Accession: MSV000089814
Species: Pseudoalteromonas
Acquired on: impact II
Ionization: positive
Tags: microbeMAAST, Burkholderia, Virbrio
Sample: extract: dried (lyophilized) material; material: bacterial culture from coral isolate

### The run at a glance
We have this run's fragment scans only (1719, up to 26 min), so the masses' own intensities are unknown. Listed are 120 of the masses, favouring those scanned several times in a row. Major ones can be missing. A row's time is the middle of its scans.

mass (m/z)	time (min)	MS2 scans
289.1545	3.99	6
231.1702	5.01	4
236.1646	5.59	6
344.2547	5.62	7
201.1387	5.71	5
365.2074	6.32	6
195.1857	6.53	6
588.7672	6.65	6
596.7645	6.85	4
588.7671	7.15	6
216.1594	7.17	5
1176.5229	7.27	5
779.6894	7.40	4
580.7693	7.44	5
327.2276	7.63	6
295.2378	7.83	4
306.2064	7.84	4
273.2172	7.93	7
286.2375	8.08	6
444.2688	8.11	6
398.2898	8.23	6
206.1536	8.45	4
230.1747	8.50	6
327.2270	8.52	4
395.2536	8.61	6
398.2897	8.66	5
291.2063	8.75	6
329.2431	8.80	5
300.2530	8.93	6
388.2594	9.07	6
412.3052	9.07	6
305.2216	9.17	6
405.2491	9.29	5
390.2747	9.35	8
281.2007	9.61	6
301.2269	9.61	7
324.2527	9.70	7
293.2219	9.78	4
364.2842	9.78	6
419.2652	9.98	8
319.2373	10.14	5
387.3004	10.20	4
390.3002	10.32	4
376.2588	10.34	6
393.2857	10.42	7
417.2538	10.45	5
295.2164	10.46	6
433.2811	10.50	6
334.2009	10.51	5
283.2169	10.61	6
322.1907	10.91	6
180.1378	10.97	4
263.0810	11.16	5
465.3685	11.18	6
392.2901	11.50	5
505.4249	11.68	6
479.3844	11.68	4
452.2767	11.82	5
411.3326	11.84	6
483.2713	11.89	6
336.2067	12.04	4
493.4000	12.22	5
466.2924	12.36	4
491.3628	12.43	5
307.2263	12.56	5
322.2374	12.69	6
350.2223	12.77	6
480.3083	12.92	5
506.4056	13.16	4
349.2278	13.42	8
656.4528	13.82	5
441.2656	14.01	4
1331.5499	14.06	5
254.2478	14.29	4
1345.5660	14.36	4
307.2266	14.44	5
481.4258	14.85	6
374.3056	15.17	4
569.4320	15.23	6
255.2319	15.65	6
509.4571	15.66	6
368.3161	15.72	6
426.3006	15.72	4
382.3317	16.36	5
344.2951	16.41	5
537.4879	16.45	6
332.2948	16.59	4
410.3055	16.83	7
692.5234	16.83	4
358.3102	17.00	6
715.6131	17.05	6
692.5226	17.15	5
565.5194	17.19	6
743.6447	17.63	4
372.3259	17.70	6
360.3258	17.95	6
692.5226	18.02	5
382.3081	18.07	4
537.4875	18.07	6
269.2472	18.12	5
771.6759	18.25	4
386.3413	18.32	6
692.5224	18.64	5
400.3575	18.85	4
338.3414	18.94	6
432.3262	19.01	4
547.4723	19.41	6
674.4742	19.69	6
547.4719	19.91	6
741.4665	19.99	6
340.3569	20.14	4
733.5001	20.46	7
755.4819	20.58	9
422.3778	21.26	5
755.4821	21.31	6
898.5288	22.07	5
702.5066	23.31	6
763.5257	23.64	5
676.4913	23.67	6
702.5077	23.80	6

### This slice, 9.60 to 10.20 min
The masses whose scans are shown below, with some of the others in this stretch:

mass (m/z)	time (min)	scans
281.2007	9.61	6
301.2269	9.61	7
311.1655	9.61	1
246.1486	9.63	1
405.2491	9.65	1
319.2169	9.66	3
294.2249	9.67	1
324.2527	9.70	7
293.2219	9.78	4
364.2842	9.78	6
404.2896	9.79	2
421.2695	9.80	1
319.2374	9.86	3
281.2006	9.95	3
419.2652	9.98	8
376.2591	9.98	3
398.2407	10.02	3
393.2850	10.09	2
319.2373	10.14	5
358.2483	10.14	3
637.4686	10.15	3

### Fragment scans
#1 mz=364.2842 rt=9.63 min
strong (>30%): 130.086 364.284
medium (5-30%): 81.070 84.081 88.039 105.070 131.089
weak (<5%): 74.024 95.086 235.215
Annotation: Composition C22H38NO3+; not identified further.

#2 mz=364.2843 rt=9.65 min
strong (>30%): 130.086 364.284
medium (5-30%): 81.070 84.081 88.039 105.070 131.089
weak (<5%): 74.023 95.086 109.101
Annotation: Level 3: related to FA 16:2 amide of leucine, with -H2 (-2.0157 Da). Likely C22H37NO3, observed as [M+H]+. Treat the relationship as a lead only.

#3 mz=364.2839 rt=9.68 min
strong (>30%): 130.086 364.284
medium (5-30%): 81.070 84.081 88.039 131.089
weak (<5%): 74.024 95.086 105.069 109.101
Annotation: Level 3: related to FA 16:2 amide of leucine, with -H2 (-2.0157 Da). So [M+H]+ of C22H37NO3. The formula is firmer than the structure.

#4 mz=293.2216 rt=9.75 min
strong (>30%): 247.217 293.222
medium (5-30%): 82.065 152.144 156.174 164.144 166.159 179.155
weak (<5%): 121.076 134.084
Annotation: Composition C17H29N2O2+; not identified further.

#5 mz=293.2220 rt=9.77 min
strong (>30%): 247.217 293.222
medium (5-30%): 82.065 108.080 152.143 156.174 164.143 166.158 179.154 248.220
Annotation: Composition C17H29N2O2+; not identified further.

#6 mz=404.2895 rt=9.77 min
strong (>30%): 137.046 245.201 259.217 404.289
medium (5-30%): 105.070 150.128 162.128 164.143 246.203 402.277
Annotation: Small ions: 164.143 C11H18N+, 162.128 C11H16N+, 150.128 C10H16N+, 105.070 C8H9+.

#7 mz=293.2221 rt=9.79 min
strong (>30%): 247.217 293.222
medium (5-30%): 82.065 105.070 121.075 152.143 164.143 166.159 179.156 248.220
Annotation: Composition C17H29N2O2+; not identified further.

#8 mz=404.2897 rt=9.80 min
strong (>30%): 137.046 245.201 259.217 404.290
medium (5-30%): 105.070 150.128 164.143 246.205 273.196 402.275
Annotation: Small ions: 164.143 C11H18N+, 150.128 C10H16N+, 105.070 C8H9+.

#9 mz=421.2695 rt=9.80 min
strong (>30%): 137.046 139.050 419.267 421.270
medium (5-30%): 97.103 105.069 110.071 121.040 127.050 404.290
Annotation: Small ions: 139.050 C6H7N2O2+, 127.050 C5H7N2O2+, 105.069 C8H9+.

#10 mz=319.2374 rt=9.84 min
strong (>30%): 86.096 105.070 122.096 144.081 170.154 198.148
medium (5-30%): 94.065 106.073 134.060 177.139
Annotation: Likely formula C19H30N2O2 ([M+H]+, ion C19H31N2O2+).

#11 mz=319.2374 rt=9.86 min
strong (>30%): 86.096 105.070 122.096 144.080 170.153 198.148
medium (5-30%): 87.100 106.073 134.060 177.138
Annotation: Likely formula C19H30N2O2 ([M+H]+, ion C19H31N2O2+).

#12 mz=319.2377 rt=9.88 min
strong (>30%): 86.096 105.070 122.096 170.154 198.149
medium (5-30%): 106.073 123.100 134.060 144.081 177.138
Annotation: Likely formula C19H30N2O2 ([M+H]+, ion C19H31N2O2+).

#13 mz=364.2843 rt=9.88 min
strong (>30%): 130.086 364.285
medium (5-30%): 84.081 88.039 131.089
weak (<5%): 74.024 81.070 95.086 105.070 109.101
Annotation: Composition C22H38NO3+; not identified further.

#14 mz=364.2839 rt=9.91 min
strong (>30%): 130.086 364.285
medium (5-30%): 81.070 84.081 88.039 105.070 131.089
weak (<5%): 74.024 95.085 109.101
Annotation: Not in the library, but it fragments like FA 16:2 amide of leucine offset by -2.0157 = -H2. Ion C22H38NO3+, neutral C22H37NO3. The link is tentative.

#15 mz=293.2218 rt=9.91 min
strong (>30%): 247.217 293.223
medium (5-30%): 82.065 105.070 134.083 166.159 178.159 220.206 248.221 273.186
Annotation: Best ion formula, uncertain: C17H29N2O2+.

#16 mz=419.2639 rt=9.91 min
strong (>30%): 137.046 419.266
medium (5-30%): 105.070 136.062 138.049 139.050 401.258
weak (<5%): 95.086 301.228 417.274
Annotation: Small ions: 139.050 C6H7N2O2+, 105.070 C8H9+.

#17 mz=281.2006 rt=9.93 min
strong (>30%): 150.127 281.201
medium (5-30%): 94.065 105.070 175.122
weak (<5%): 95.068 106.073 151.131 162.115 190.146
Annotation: Likely formula C19H24N2 ([M+H]+, ion C19H25N2+).

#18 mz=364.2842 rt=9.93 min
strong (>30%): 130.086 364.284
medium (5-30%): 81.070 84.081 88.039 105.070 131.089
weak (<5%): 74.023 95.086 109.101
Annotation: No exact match. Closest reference: FA 16:2 amide of leucine ([M+H]+ 366.3003), shifted by -2.0157 (-H2). So [M+H]+ of C22H37NO3. Treat the relationship as a lead only.

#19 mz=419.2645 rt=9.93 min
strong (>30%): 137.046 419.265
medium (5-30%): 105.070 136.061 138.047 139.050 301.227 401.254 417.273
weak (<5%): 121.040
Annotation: Small ions: 139.050 C6H7N2O2+, 105.070 C8H9+. Tentative formulas, best first: C22H35N4O4+, score 0.50.

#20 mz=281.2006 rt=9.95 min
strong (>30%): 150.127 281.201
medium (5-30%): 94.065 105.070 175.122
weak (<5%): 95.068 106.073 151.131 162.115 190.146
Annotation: Likely formula C19H24N2 ([M+H]+, ion C19H25N2+).

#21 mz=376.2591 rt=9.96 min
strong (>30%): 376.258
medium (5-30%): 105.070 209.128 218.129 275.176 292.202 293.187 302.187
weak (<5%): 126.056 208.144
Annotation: Tentatively CC(C)(C)C(=O)Nc1cc(NC(=O)C(C)(C)C)cc(NC(=O)C(C)(C)C)c1 (C21H33N3O3, [M+H]+). Class: Benzene and substituted derivatives.
Possible structures for C21H33N3O3 [M+H]+ (probability): CC(C)(C)C(=O)Nc1cc(NC(=O)C(C)(C)C)cc(NC(=O)C(C)(C)C)c1 (0.70) | none of these (0.30)

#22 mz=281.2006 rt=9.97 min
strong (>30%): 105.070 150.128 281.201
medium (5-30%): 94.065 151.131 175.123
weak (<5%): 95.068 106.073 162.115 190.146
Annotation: Likely formula C19H24N2 ([M+H]+, ion C19H25N2+).

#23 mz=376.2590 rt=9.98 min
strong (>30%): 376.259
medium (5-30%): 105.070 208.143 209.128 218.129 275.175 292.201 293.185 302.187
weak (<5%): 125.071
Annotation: Tentatively CC(C)(C)C(=O)Nc1cc(NC(=O)C(C)(C)C)cc(NC(=O)C(C)(C)C)c1 (C21H33N3O3, [M+H]+). Class: Benzene and substituted derivatives.
Possible structures for C21H33N3O3 [M+H]+ (probability): CC(C)(C)C(=O)Nc1cc(NC(=O)C(C)(C)C)cc(NC(=O)C(C)(C)C)c1 (0.70) | none of these (0.30)

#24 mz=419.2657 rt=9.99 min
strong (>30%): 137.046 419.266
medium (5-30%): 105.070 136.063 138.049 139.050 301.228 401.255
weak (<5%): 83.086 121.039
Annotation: Small ions: 139.050 C6H7N2O2+, 105.070 C8H9+. Tentative formulas, best first: C22H35N4O4+, score 0.45.

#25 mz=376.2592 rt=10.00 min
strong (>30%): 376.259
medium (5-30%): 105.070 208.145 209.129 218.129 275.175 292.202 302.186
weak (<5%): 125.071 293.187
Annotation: Tentatively CC(C)(C)C(=O)Nc1cc(NC(=O)C(C)(C)C)cc(NC(=O)C(C)(C)C)c1 (C21H33N3O3, [M+H]+). Class: Benzene and substituted derivatives.
Possible structures for C21H33N3O3 [M+H]+ (probability): CC(C)(C)C(=O)Nc1cc(NC(=O)C(C)(C)C)cc(NC(=O)C(C)(C)C)c1 (0.70) | none of these (0.30)

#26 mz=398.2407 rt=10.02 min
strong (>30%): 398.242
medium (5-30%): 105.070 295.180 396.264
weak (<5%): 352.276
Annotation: Comes out with scan 21, and the two masses fit one molecule, C21H33N3O3, as [M+H]+ there and [M+Na]+ here. That would make the ion C21H33N3NaO3+.

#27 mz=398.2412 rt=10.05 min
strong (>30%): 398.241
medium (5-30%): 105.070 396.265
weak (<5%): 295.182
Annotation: Comes out with scan 21, and together they fit one molecule, C21H33N3O3, as [M+H]+ there and [M+Na]+ here. Tentatively CC(C)(C)C(=O)Nc1cc(NC(=O)C(C)(C)C)cc(NC(=O)C(C)(C)C)c1 (C21H33N3O3, [M+Na]+). Another ion of the same compound would help confirm this.

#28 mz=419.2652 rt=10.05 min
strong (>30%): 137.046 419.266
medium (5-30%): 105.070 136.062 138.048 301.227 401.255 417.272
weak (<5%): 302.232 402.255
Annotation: Small ions: 105.070 C8H9+. Tentative formulas, best first: C22H35N4O4+, score 0.55. The first would be C22H34N4O4 as [M+H]+.

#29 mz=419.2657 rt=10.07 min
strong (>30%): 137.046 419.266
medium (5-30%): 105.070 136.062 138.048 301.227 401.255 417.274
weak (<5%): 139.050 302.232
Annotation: Small ions: 105.070 C8H9+. Tentative formulas, best first: C22H35N4O4+, score 0.35.

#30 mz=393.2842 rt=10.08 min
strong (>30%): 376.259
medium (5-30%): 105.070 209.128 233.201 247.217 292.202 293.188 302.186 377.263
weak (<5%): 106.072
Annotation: Precursor loses NH3 to 376.259. Tentatively CC(C)(C)C(=O)Nc1cc(NC(=O)C(C)(C)C)cc(NC(=O)C(C)(C)C)c1 (C21H33N3O3, [M+NH4]+). Class: Benzene and substituted derivatives.
Possible structures for C21H33N3O3 [M+NH4]+ (probability): CC(C)(C)C(=O)Nc1cc(NC(=O)C(C)(C)C)cc(NC(=O)C(C)(C)C)c1 (0.65) | N-[3,5-bis(2-methylbutanoylamino)phenyl]-2-methylbutanamide, CCC(C)C(=O)Nc1cc(NC(=O)C(C)CC)cc(NC(=O)C(C)CC)c1 (0.05) | none of these (0.30)

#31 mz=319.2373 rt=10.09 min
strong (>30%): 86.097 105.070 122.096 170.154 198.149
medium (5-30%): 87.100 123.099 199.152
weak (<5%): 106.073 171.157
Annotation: Likely formula C19H30N2O2 ([M+H]+, ion C19H31N2O2+).

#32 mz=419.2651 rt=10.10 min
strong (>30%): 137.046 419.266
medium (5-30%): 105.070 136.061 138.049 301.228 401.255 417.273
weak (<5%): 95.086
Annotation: Small ions: 105.070 C8H9+. Tentative formulas, best first: C22H35N4O4+, score 0.58. The first would be C22H34N4O4 as [M+H]+.

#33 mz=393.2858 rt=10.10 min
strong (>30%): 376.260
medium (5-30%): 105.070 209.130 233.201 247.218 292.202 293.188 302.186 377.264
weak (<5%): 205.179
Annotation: Precursor loses NH3 to 376.260. Tentatively CC(C)(C)C(=O)Nc1cc(NC(=O)C(C)(C)C)cc(NC(=O)C(C)(C)C)c1 (C21H33N3O3, [M+NH4]+). Class: Benzene and substituted derivatives.
Possible structures for C21H33N3O3 [M+NH4]+ (probability): CC(C)(C)C(=O)Nc1cc(NC(=O)C(C)(C)C)cc(NC(=O)C(C)(C)C)c1 (0.65) | N-[3,5-bis(2-methylbutanoylamino)phenyl]-2-methylbutanamide, CCC(C)C(=O)Nc1cc(NC(=O)C(C)CC)cc(NC(=O)C(C)CC)c1 (0.05) | none of these (0.30)

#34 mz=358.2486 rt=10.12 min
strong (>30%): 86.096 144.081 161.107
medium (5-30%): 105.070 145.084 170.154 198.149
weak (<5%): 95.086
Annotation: Likely formula C21H31N3O2 ([M+H]+, ion C21H32N3O2+).

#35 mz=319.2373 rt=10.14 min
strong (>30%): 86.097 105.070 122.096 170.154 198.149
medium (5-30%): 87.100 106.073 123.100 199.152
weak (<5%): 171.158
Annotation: Likely formula C19H30N2O2 ([M+H]+, ion C19H31N2O2+).

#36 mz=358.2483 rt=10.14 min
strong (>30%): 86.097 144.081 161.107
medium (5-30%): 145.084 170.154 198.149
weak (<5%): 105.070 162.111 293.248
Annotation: Likely formula C21H31N3O2 ([M+H]+, ion C21H32N3O2+). Class: Carboxylic acids and derivatives.

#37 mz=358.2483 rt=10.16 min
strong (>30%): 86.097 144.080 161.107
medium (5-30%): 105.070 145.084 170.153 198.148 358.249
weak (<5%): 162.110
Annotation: Likely formula C21H31N3O2 ([M+H]+, ion C21H32N3O2+). Class: Carboxylic acids and derivatives.

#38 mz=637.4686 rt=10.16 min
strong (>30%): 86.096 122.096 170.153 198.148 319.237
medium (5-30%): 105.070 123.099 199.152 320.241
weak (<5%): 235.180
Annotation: Comes out with scan 31, and the two masses fit one molecule, C19H30N2O2, as [M+H]+ there and [2M+H]+ here. That would make the ion C38H61N4O4+.

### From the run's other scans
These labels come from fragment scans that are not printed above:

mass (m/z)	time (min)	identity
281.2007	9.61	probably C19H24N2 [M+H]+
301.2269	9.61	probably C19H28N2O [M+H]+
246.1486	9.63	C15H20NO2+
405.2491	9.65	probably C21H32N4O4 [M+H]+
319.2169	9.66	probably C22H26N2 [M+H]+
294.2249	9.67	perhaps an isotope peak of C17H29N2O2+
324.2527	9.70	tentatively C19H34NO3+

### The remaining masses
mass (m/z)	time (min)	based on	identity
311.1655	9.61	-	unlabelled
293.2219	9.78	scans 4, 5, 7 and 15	C17H29N2O2+
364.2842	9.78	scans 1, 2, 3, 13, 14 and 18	probably C22H37NO3 [M+H]+
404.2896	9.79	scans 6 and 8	unlabelled
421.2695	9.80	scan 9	unlabelled
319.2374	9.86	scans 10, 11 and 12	probably C19H30N2O2 [M+H]+
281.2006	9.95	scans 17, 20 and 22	probably C19H24N2 [M+H]+
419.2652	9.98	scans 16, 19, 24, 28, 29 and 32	unlabelled
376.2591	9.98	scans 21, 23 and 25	tentatively CC(C)(C)C(=O)Nc1cc(NC(=O)C(C)(C)C)cc(NC(=O)C(C)(C)C)c1, C21H33N3O3 [M+H]+, usually a lab contaminant
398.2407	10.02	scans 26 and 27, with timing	probably [M+Na]+ of the molecule that gives 376.2591 (C21H33N3O3), usually a lab contaminant
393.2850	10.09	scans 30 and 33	tentatively CC(C)(C)C(=O)Nc1cc(NC(=O)C(C)(C)C)cc(NC(=O)C(C)(C)C)c1, C21H33N3O3 [M+NH4]+, usually a lab contaminant
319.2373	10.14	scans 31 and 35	probably C19H30N2O2 [M+H]+
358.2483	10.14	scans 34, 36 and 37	probably C21H31N3O2 [M+H]+
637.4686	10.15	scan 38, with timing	probably [2M+H]+ of the molecule that gives 319.2373 (C19H30N2O2)

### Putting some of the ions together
- At 9.98 min, 2 masses probably come from one molecule, tentatively CC(C)(C)C(=O)Nc1cc(NC(=O)C(C)(C)C)cc(NC(=O)C(C)(C)C)c1 (C21H33N3O3), usually a lab contaminant: 376.2591 [M+H]+ and 398.2407 [M+Na]+.
- At 10.14 min, 2 masses probably come from one molecule, C19H30N2O2: 319.2373 [M+H]+ and 637.4686 [2M+H]+.